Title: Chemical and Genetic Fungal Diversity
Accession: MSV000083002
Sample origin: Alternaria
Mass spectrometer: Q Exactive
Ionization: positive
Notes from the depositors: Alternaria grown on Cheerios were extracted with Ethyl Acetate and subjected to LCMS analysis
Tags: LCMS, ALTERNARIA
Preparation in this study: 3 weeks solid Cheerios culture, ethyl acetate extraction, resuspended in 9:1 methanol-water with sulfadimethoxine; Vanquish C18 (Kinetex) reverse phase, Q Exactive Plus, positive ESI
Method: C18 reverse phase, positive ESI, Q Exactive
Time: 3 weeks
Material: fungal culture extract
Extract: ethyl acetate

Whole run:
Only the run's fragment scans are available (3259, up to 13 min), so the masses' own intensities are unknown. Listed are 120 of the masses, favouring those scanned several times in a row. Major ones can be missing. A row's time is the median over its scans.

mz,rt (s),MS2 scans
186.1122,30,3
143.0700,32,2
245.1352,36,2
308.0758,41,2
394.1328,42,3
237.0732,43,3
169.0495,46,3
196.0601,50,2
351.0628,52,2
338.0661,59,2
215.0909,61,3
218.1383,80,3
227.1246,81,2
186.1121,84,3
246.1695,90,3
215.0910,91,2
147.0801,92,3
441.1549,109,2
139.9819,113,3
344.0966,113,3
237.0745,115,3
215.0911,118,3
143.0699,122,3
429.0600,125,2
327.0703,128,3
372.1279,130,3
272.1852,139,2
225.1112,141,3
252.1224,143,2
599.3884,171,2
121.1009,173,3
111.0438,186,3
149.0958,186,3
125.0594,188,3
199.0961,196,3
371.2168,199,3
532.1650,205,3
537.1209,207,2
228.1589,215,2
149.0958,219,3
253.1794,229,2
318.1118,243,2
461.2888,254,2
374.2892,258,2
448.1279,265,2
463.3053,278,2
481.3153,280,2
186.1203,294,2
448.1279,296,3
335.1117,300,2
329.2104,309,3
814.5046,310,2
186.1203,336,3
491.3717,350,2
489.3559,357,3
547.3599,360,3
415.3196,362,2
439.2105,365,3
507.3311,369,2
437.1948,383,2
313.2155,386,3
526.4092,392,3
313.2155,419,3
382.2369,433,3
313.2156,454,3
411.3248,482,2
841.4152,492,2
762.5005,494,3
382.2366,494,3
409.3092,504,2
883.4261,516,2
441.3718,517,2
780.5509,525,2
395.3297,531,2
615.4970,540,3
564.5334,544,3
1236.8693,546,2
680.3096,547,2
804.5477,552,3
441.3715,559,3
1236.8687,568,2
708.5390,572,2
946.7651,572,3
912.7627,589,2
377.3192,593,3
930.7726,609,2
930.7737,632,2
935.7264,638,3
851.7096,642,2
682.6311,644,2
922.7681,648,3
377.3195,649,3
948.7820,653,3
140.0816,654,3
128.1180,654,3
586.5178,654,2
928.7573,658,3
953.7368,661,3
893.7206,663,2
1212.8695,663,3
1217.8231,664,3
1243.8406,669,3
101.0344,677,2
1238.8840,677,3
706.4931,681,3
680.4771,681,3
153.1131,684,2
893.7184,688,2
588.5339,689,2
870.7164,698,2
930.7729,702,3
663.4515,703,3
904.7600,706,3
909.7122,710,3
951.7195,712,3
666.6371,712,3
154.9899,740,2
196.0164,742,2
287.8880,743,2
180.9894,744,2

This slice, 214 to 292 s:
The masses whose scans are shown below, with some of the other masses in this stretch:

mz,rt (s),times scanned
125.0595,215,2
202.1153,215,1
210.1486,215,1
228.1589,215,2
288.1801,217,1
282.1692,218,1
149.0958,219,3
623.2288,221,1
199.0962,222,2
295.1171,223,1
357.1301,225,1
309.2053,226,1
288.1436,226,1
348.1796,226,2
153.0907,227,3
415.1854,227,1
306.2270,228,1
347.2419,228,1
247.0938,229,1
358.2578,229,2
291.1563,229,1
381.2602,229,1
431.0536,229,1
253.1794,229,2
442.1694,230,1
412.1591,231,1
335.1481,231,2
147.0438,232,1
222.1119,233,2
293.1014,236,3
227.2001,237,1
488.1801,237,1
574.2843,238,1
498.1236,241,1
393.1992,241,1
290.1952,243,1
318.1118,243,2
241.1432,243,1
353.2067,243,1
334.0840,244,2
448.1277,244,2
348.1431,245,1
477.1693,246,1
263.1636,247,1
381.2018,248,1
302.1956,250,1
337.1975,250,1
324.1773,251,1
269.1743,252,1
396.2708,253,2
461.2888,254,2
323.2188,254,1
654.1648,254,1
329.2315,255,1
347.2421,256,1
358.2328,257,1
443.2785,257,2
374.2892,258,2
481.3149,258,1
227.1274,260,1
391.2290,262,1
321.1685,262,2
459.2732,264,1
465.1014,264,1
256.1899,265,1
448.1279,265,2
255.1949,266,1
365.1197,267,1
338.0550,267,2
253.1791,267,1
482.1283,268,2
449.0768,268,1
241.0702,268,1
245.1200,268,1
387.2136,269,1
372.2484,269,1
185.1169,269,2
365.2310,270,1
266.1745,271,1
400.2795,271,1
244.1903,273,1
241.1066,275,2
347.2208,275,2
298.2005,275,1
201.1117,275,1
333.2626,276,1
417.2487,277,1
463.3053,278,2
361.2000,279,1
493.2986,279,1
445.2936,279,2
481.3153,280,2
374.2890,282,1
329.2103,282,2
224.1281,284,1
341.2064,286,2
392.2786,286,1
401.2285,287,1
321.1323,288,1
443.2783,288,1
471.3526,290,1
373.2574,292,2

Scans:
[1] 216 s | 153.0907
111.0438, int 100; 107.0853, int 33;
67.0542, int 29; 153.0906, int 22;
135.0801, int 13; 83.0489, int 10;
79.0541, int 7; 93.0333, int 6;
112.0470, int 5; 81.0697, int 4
Composition C9H13O2+; not identified further.
Fragment ions:
67.0542 C5H7+ loss of C4H6O2
79.0541 C6H7+ loss of C3H6O2
81.0697 C6H9+ loss of C3H4O2
83.0489 C5H7O+ loss of C4H6O
93.0333 C6H5O+ loss of C3H8O
107.0853 C8H11+ loss of CH2O2
111.0438 C6H7O2+ loss of C3H6
135.0801 C9H11O+ loss of H2O
153.0906 precursor

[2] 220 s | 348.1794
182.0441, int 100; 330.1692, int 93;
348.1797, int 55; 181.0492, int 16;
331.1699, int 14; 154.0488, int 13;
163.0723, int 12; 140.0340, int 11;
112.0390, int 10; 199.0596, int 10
Likely formula C19H25NO5 ([M+H]+, ion C19H26NO5+).
Fragment ions:
112.0390 C5H6NO2+
140.0340 C6H6NO3+
154.0488 C7H8NO3+
181.0492 C9H9O4+
182.0441 C8H8NO4+
199.0596 C9H11O5+
330.1692 C19H24NO4+ loss of H2O
348.1797 precursor

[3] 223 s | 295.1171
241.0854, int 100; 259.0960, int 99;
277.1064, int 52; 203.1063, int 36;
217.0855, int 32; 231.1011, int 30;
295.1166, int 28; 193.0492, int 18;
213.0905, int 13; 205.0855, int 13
Composition C15H19O6+; not identified further.
Fragment ions:
193.0492 C10H9O4+
203.1063 C13H15O2+ loss of C2H4O4
205.0855 C12H13O3+ loss of C3H6O3
213.0905 C14H13O2+
217.0855 C13H13O3+ loss of C2H6O3
231.1011 C14H15O3+ loss of CH2O2 + H2O
241.0854 C15H13O3+ loss of 3 H2O
259.0960 C15H15O4+ loss of 2 H2O
277.1064 C15H17O5+ loss of H2O
295.1166 precursor

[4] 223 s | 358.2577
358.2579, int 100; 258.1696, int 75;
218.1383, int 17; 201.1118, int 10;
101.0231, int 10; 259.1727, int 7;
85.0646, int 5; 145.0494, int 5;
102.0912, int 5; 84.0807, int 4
Likely formula C19H35NO5 ([M+H]+, ion C19H36NO5+).
Fragment ions:
84.0807 C5H10N+
85.0646 C5H9O+
101.0231 C4H5O3+
102.0912 C5H12NO+
145.0494 C6H9O4+
201.1118 C10H17O4+
218.1383 C10H20NO4+
258.1696 C13H24NO4+
358.2579 precursor
Chance of each structure for C19H35NO5 [M+H]+:
CCCCOC(=O)CCC(=O)OCCN1C(C)(C)CC(O)CC1(C)C (in silico): 20%
CC(C)COC(=O)CCC(=O)OCCN1C(C)(C)CC(O)CC1(C)C (in silico): 3%
other: 77%

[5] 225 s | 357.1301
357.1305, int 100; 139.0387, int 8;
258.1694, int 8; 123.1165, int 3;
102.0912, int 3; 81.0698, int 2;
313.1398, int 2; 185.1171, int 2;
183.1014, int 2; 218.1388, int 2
Neutral losses: CO2 to 313.1398. Low-mass fragments fit 139.0387 C7H7O3+, 123.1165 C9H15+, 102.0912 C5H12NO+, 81.0698 C6H9+.

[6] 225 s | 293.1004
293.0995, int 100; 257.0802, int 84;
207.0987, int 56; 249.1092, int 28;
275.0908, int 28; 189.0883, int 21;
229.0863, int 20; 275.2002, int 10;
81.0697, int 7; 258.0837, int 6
Best ion formula, uncertain: C13H18NaO6+.

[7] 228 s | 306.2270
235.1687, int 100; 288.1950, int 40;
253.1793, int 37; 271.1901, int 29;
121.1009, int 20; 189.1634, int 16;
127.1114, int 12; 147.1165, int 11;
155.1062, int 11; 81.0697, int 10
Likely formula C15H28O5 ([M+NH4]+, ion C15H32NO5+).
Fragment ions:
81.0697 C6H9+
127.1114 C8H15O+
147.1165 C11H15+
155.1062 C9H15O2+
189.1634 C14H21+
235.1687 C15H23O2+
253.1793 C15H25O3+ loss of 2 H2O + NH3
271.1901 C15H27O4+ loss of H2O + NH3

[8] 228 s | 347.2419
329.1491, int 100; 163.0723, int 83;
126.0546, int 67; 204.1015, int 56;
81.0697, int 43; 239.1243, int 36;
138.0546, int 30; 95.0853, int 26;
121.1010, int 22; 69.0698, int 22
Composition C18H35O6+; not identified further. This scan alone may not settle the call.

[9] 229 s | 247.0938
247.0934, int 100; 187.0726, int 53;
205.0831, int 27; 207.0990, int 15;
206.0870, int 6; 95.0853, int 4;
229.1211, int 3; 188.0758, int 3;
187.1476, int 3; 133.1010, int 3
Likely formula C12H16O4 ([M+Na]+, ion C12H16NaO4+).
Fragment ions:
95.0853 C7H11+
133.1010 C10H13+
187.0726 C10H12NaO2+ loss of C2H4O2
205.0831 C10H14NaO3+ loss of C2H2O
247.0934 precursor

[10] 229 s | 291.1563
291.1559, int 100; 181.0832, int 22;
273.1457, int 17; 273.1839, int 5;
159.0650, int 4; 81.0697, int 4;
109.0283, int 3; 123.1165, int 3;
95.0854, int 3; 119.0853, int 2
Likely formula C15H24O4 ([M+Na]+, ion C15H24NaO4+).
Fragment ions:
81.0697 C6H9+
95.0854 C7H11+
109.0283 C6H5O2+
119.0853 C9H11+
123.1165 C9H15+
159.0650 C7H11O4+
181.0832 C8H14NaO3+
273.1457 C15H22NaO3+ loss of H2O
291.1559 precursor

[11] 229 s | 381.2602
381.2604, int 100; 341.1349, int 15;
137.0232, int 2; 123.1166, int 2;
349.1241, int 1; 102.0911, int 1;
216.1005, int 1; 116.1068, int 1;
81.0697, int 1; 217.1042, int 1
Best ion formula, uncertain: C20H38NaO5+. This scan alone may not settle the call.

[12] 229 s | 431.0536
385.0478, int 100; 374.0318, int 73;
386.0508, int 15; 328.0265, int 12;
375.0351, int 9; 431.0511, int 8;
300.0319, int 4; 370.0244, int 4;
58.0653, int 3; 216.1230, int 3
Likely formula C19H14N2O8S ([M+H]+, ion C19H15N2O8S+). Likely class: Carboxylic acids and derivatives.
Fragment ions:
300.0319 C15H10NO4S+
328.0265 C16H10NO5S+
374.0318 C17H12NO7S+ loss of C2H3NO
385.0478 C18H13N2O6S+ loss of CH2O2
431.0511 precursor

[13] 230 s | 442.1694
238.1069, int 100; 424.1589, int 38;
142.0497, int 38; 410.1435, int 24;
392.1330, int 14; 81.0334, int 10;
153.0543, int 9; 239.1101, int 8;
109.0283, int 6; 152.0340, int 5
Best ion formula, uncertain: C20H28NO10+.
Fragment ions:
81.0334 C5H5O+
109.0283 C6H5O2+
142.0497 C6H8NO3+
152.0340 C7H6NO3+
153.0543 C8H9O3+
238.1069 C12H16NO4+
392.1330 C19H22NO8+
410.1435 C19H24NO9+ loss of CH4O
424.1589 C20H26NO9+ loss of H2O

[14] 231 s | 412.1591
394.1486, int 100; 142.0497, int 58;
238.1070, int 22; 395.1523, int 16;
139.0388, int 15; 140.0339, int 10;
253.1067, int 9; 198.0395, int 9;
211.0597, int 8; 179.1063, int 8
Likely formula C19H25NO9 ([M+H]+, ion C19H26NO9+).
Fragment ions:
139.0388 C7H7O3+
140.0339 C6H6NO3+
142.0497 C6H8NO3+
179.1063 C11H15O2+
198.0395 C8H8NO5+
211.0597 C10H11O5+
238.1070 C12H16NO4+
253.1067 C13H17O5+
394.1486 C19H24NO8+ loss of H2O

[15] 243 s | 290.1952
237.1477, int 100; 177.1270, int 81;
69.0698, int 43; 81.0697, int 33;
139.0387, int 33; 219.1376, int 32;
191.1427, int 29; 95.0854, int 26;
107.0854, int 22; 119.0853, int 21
Likely formula C14H24O5 ([M+NH4]+, ion C14H28NO5+).
Fragment ions:
69.0698 C5H9+
81.0697 C6H9+
95.0854 C7H11+
107.0854 C8H11+
119.0853 C9H11+
139.0387 C7H7O3+
177.1270 C12H17O+
191.1427 C13H19O+
219.1376 C14H19O2+
237.1477 C14H21O3+ loss of 2 H2O + NH3

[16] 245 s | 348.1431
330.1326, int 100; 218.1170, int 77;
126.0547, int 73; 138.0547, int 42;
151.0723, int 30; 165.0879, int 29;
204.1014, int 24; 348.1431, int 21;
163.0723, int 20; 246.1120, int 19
Likely formula C18H21NO6 ([M+H]+, ion C18H22NO6+).
Fragment ions:
126.0547 C6H8NO2+
138.0547 C7H8NO2+
204.1014 C12H14NO2+
218.1170 C13H16NO2+
246.1120 C14H16NO3+
330.1326 C18H20NO5+ loss of H2O
348.1431 precursor

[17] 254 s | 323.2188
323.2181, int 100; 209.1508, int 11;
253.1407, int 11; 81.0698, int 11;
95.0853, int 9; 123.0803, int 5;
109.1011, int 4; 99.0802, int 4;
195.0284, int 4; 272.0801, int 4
Composition C17H32NaO4+; not identified further. Another ion of the same compound would help confirm this.
Fragment ions:
81.0698 C6H9+
95.0853 C7H11+
99.0802 C6H11O+
109.1011 C8H13+
123.0803 C8H11O+
209.1508 C11H22NaO2+
253.1407 C12H22NaO4+ loss of C5H10
323.2181 precursor

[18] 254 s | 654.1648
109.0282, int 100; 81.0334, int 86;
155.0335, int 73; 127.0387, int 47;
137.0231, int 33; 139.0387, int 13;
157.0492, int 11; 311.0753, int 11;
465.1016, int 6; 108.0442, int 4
Best ion formula, uncertain: C28H32NO17+.
Fragment ions:
81.0334 C5H5O+
109.0282 C6H5O2+
127.0387 C6H7O3+
137.0231 C7H5O3+
139.0387 C7H7O3+
155.0335 C7H7O4+
157.0492 C7H9O4+
311.0753 C14H15O8+
465.1016 C21H21O12+

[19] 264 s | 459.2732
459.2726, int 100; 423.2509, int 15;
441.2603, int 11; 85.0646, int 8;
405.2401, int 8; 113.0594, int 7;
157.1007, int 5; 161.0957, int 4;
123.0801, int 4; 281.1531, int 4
Composition C27H39O6+; not identified further.
Fragment ions:
85.0646 C5H9O+
113.0594 C6H9O2+
123.0801 C8H11O+
157.1007 C12H13+
161.0957 C11H13O+
281.1531 C19H21O2+
423.2509 C27H35O4+ loss of 2 H2O
459.2726 precursor

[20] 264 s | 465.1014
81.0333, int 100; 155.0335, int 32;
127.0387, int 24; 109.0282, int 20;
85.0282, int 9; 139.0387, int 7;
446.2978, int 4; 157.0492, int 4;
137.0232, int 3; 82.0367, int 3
Best ion formula, uncertain: C21H21O12+.
Fragment ions:
81.0333 C5H5O+
85.0282 C4H5O2+
109.0282 C6H5O2+
127.0387 C6H7O3+
139.0387 C7H7O3+
155.0335 C7H7O4+

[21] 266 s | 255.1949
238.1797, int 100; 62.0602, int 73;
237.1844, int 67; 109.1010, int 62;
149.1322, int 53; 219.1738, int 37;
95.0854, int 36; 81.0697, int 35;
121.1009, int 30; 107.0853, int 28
Likely formula C15H26O3 ([M+H]+, ion C15H27O3+).
Fragment ions:
81.0697 C6H9+
95.0854 C7H11+
107.0853 C8H11+
109.1010 C8H13+
149.1322 C11H17+
219.1738 C15H23O+ loss of 2 H2O
237.1844 C15H25O2+ loss of H2O

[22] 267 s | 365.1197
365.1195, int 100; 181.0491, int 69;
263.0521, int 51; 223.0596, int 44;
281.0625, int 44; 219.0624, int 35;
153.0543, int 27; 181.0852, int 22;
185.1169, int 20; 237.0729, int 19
Likely formula C16H22O8 ([M+Na]+, ion C16H22NaO8+).
Fragment ions:
153.0543 C8H9O3+
181.0491 C9H9O4+
181.0852 C10H13O3+
185.1169 C10H17O3+
219.0624 C10H12NaO4+
223.0596 C11H11O5+
237.0729 C10H14NaO5+
263.0521 C11H12NaO6+
281.0625 C11H14NaO7+ loss of C5H8O
365.1195 precursor

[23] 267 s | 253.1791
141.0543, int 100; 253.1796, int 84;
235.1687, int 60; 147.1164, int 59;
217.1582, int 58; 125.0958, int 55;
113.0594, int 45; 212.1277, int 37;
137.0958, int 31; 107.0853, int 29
Likely formula C15H24O3 ([M+H]+, ion C15H25O3+).
Fragment ions:
107.0853 C8H11+
113.0594 C6H9O2+
125.0958 C8H13O+
137.0958 C9H13O+
141.0543 C7H9O3+
147.1164 C11H15+
217.1582 C15H21O+ loss of 2 H2O
235.1687 C15H23O2+ loss of H2O
253.1796 precursor

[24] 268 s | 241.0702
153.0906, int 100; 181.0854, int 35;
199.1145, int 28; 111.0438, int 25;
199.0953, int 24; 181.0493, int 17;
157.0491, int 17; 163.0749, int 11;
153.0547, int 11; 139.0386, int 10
Best ion formula, uncertain: C11H13O6+.
Fragment ions:
111.0438 C6H7O2+
139.0386 C7H7O3+
153.0547 C8H9O3+ loss of C3H4O3
153.0906 C9H13O2+ loss of C2O4
157.0491 C7H9O4+ loss of C4H4O2
163.0749 C10H11O2+ loss of CH2O4
181.0493 C9H9O4+ loss of C2H4O2
Chance of each structure for C11H12O6 [M+H]+:
Fusarilactone B, COc1cc(=O)oc(C(C)=O)c1COC(C)=O: 5%
CC(=O)OCC1=CC(=O)C2OC2C1OC(C)=O: 3%
COC1=CC(=O)C(COC(C)=O)=C(OC)C1=O: 3%
other: 89%

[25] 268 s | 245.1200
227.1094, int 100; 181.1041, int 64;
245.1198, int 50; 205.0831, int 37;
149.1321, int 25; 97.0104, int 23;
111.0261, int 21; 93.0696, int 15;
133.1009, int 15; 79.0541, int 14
Composition C12H21O3S+; not identified further.
Fragment ions:
79.0541 C6H7+
93.0696 C7H9+
97.0104 C5H5S+
111.0261 C6H7S+
133.1009 C10H13+
149.1321 C11H17+ loss of CH4O3S
181.1041 C11H17S+ loss of CH2O2 + H2O
227.1094 C12H19O2S+ loss of H2O
245.1198 precursor

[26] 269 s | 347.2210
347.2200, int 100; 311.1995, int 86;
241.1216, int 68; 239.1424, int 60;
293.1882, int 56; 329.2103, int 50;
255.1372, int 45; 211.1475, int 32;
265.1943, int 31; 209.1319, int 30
Composition C21H31O4+; not identified further.
Fragment ions:
211.1475 C16H19+
265.1943 C20H25+
311.1995 C21H27O2+ loss of 2 H2O
329.2103 C21H29O3+ loss of H2O
347.2200 precursor

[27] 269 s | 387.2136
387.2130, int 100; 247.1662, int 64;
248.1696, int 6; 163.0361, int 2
Likely formula C21H32O5 ([M+Na]+, ion C21H32NaO5+).
Fragment ions:
247.1662 C14H24NaO2+
387.2130 precursor
Chance of each structure for C21H32O5 [M+Na]+:
Talarolutin B, CC1CC(=O)C2=C(O1)OC1(C)CCC3C(C)(C)C(O)CC(O)C3(C)C1C2: 22%
Tricycloalternarene 6a, CC(CCC(O)C(C)(C)O)C1=CCC2(C)OC3=C(CC12)C(=O)CCC3O: 11%
Tricycloalternarene E, CC(CO)CCCC(C)C1=CCC2(C)OC3=C(CC12O)C(=O)C(O)CC3: 11%
Tricycloalternarene 6b, CC(CCC(O)C(C)(C)O)C1=CCC2(C)OC3=C(CC12)C(=O)C(O)CC3: 8%
other: 48%

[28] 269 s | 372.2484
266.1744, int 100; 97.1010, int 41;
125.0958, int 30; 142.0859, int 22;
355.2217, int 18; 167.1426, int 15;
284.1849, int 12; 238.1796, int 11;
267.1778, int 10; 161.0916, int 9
Likely formula C18H30N2O5 ([M+NH4]+, ion C18H34N3O5+).
Fragment ions:
97.1010 C7H13+
125.0958 C8H13O+
142.0859 C7H12NO2+
161.0916 C6H13N2O3+
167.1426 C11H19O+
238.1796 C14H24NO2+
266.1744 C15H24NO3+
284.1849 C15H26NO4+ loss of C3H8N2O
355.2217 C18H31N2O5+ loss of NH3

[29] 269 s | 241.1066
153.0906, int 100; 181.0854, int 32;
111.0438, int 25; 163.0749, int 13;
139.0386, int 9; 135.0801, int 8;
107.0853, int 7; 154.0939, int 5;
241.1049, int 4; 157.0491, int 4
Likely formula C12H16O5 ([M+H]+, ion C12H17O5+).
Fragment ions:
107.0853 C8H11+
111.0438 C6H7O2+
135.0801 C9H11O+
139.0386 C7H7O3+
153.0906 C9H13O2+ loss of C3H4O3
163.0749 C10H11O2+ loss of C2H6O3
181.0854 C10H13O3+ loss of C2H4O2
241.1049 precursor

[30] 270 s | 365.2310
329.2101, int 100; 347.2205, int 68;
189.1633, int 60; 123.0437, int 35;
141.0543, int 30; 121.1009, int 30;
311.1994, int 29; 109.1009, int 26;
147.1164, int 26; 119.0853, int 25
Elutes with scan 27, and together they fit one molecule, C21H32O5, as [M+Na]+ there and [M+H]+ here. That would make the ion C21H33O5+.
Fragment ions:
109.1009 C8H13+
119.0853 C9H11+
123.0437 C7H7O2+
141.0543 C7H9O3+
147.1164 C11H15+
189.1633 C14H21+
311.1994 C21H27O2+ loss of 3 H2O
329.2101 C21H29O3+ loss of 2 H2O
347.2205 C21H31O4+ loss of H2O

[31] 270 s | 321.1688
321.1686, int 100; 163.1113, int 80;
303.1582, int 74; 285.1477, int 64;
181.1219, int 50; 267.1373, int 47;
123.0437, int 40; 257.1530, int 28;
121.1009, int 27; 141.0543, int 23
Likely formula C18H24O5 ([M+H]+, ion C18H25O5+).
Fragment ions:
123.0437 C7H7O2+
141.0543 C7H9O3+
163.1113 C11H15O+
181.1219 C11H17O2+
257.1530 C17H21O2+ loss of CH2O2 + H2O
267.1373 C18H19O2+ loss of 3 H2O
285.1477 C18H21O3+ loss of 2 H2O
303.1582 C18H23O4+ loss of H2O
321.1686 precursor
Chance of each structure for C18H24O5 [M+H]+:
CC12CCC3C(CCC4(O)C(O)C(=O)C=CC34O)C1CCC2=O: 4%
Tricycloalternarene L, CC(CCC(=O)O)C1=CCC2(C)OC3=C(CC12)C(=O)CCC3O: 3%
Tricycloalternarene a, CC(CCC(=O)O)C1=CCC2(C)OC3=C(CC12)C(=O)C(O)CC3: 3%
other: 90%

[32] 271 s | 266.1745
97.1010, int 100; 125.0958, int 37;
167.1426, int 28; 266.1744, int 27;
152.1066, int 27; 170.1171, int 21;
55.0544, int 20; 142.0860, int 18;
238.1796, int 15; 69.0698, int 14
Composition C15H24NO3+; not identified further.
Fragment ions:
55.0544 C4H7+
69.0698 C5H9+
97.1010 C7H13+
125.0958 C8H13O+
142.0860 C7H12NO2+
152.1066 C9H14NO+
167.1426 C11H19O+ loss of C4H5NO2
170.1171 C9H16NO2+ loss of C6H8O
238.1796 C14H24NO2+ loss of CO
266.1744 precursor

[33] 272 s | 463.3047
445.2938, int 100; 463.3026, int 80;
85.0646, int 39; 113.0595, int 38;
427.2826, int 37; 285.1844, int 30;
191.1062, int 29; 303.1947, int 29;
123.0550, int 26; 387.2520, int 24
Composition C27H43O6+; not identified further. Likely class: Steroids and steroid derivatives.
Fragment ions:
85.0646 C5H9O+
113.0595 C6H9O2+
191.1062 C12H15O2+
285.1844 C19H25O2+
303.1947 C19H27O3+
387.2520 C24H35O4+ loss of C3H8O2
427.2826 C27H39O4+ loss of 2 H2O
445.2938 C27H41O5+ loss of H2O
463.3026 precursor

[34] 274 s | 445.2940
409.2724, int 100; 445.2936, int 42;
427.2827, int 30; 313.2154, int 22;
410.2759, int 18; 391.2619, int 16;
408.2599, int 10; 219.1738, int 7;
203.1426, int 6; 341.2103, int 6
Composition C27H41O5+; not identified further.
Fragment ions:
203.1426 C14H19O+
219.1738 C15H23O+
313.2154 C21H29O2+
341.2103 C22H29O3+
391.2619 C27H35O2+ loss of 3 H2O
409.2724 C27H37O3+ loss of 2 H2O
427.2827 C27H39O4+ loss of H2O
445.2936 precursor

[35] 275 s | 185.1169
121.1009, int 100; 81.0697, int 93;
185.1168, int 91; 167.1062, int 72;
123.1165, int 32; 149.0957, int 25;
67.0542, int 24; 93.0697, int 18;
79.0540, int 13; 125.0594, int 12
Likely formula C10H16O3 ([M+H]+, ion C10H17O3+).
Fragment ions:
67.0542 C5H7+
79.0540 C6H7+
81.0697 C6H9+
93.0697 C7H9+ loss of C3H8O3
123.1165 C9H15+ loss of CH2O3
125.0594 C7H9O2+ loss of C3H8O
149.0957 C10H13O+ loss of 2 H2O
167.1062 C10H15O2+ loss of H2O
185.1168 precursor

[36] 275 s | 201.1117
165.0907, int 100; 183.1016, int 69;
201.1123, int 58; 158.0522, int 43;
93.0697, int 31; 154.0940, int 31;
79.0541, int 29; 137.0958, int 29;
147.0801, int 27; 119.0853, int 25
Likely formula C10H16O4 ([M+H]+, ion C10H17O4+).
Fragment ions:
79.0541 C6H7+
93.0697 C7H9+
119.0853 C9H11+
137.0958 C9H13O+ loss of CH2O2 + H2O
147.0801 C10H11O+ loss of 3 H2O
165.0907 C10H13O2+ loss of 2 H2O
183.1016 C10H15O3+ loss of H2O
201.1123 precursor

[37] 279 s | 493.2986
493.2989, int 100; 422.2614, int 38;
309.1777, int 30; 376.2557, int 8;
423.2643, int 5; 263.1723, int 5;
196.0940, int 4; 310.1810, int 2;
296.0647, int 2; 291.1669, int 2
Likely formula C23H42N4O6 ([M+Na]+, ion C23H42N4NaO6+).
Fragment ions:
196.0940 C8H15NNaO3+
263.1723 C13H24N2NaO2+
291.1669 C14H24N2NaO3+
309.1777 C14H26N2NaO4+
376.2557 C19H35N3NaO3+
422.2614 C20H37N3NaO5+ loss of C3H5NO
493.2989 precursor

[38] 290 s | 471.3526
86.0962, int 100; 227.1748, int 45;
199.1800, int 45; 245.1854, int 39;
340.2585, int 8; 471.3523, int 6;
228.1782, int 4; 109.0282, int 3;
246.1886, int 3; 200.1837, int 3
Likely formula C24H46N4O5 ([M+H]+, ion C24H47N4O5+).
Fragment ions:
86.0962 C5H12N+
199.1800 C11H23N2O+
227.1748 C12H23N2O2+
245.1854 C12H25N2O3+
340.2585 C18H34N3O3+
471.3523 precursor

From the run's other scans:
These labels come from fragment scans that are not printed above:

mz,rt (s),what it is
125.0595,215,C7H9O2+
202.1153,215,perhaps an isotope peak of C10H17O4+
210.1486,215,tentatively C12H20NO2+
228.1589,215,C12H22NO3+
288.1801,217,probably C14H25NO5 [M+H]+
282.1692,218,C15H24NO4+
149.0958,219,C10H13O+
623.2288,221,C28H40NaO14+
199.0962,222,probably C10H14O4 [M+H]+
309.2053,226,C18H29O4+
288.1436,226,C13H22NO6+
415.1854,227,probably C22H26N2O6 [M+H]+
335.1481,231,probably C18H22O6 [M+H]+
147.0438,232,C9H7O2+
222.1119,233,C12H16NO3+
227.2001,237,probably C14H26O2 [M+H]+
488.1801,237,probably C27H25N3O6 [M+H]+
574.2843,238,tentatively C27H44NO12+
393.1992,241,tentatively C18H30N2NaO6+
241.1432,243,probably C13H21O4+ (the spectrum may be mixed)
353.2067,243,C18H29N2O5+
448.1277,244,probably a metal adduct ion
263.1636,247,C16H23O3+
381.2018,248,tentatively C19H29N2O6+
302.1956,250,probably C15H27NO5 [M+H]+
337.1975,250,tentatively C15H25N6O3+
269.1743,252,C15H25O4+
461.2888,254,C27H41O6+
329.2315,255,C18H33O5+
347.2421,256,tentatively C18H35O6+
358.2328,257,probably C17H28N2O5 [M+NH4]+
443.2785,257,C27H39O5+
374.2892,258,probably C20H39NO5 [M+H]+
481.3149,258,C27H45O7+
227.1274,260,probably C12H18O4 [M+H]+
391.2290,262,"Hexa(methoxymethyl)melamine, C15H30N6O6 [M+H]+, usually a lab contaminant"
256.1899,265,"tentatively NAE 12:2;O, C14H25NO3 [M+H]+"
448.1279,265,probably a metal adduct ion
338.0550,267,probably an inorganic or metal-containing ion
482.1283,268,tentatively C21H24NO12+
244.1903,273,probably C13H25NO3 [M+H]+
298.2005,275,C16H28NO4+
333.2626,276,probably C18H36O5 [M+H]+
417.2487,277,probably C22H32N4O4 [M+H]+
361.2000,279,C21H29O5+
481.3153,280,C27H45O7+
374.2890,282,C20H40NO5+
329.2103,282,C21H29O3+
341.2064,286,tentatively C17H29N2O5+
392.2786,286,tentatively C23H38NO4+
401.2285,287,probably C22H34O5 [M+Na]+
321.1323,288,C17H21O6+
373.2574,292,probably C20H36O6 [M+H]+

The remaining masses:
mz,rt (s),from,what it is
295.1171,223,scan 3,C15H19O6+
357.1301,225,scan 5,not assigned
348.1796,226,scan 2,probably C19H25NO5 [M+H]+
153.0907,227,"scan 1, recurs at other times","C9H13O2+ (perhaps background, or a peak's tail)"
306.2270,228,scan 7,probably C15H28O5 [M+NH4]+
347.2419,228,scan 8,probably C18H35O6+
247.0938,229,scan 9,probably C12H16O4 [M+Na]+
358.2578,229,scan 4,probably C19H35NO5 [M+H]+
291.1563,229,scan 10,probably C15H24O4 [M+Na]+
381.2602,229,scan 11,tentatively C20H38NaO5+
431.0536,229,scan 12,probably C19H14N2O8S [M+H]+
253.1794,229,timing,probably [M+H-2H2O]+ of the molecule that gives 306.2270 (C15H28O5)
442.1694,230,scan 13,tentatively C20H28NO10+
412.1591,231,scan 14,probably C19H25NO9 [M+H]+
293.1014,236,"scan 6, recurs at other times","tentatively C13H18NaO6+ (perhaps background, or a peak's tail)"
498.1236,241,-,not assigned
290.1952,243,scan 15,probably C14H24O5 [M+NH4]+
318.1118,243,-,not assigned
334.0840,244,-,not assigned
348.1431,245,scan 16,probably C18H21NO6 [M+H]+
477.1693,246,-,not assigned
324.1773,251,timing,probably [M+Na]+ of the molecule that gives 302.1956 (C15H27NO5)
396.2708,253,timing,probably [M+Na]+ of the molecule that gives 374.2892 (C20H39NO5)
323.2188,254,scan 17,probably C17H32NaO4+
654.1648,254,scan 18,tentatively C28H32NO17+
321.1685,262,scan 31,probably C18H24O5 [M+H]+
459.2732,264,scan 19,C27H39O6+
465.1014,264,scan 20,tentatively C21H21O12+
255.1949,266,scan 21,probably C15H26O3 [M+H]+
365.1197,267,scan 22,probably C16H22O8 [M+Na]+
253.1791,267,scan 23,probably C15H24O3 [M+H]+
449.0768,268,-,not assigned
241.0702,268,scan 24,tentatively C11H13O6+
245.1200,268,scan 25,C12H21O3S+
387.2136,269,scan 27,probably C21H32O5 [M+Na]+
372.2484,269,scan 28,probably C18H30N2O5 [M+NH4]+
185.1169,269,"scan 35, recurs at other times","probably C10H16O3 [M+H]+ (perhaps background, or a peak's tail)"
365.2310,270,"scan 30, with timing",probably [M+H]+ of the molecule that gives 387.2136 (C21H32O5)
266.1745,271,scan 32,C15H24NO3+
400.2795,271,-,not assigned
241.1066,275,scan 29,probably C12H16O5 [M+H]+
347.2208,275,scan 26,C21H31O4+
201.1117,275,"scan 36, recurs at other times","probably C10H16O4 [M+H]+ (perhaps background, or a peak's tail)"
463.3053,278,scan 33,C27H43O6+
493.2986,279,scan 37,probably C23H42N4O6 [M+Na]+
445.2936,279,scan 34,C27H41O5+
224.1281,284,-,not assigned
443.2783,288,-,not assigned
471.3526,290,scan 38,probably C24H46N4O5 [M+H]+

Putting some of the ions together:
- At 228 s, 2 masses probably come from one molecule, C15H28O5: 306.2270 [M+NH4]+ and 253.1794 [M+H-2H2O]+.
- At 250 s, 2 masses probably come from one molecule, C15H27NO5: 302.1956 [M+H]+ and 324.1773 [M+Na]+.
- At 258 s, 2 masses probably come from one molecule, C20H39NO5: 374.2892 [M+H]+ and 396.2708 [M+Na]+.
- At 269 s, 2 masses probably come from one molecule, C21H32O5: 387.2136 [M+Na]+ and 365.2310 [M+H]+.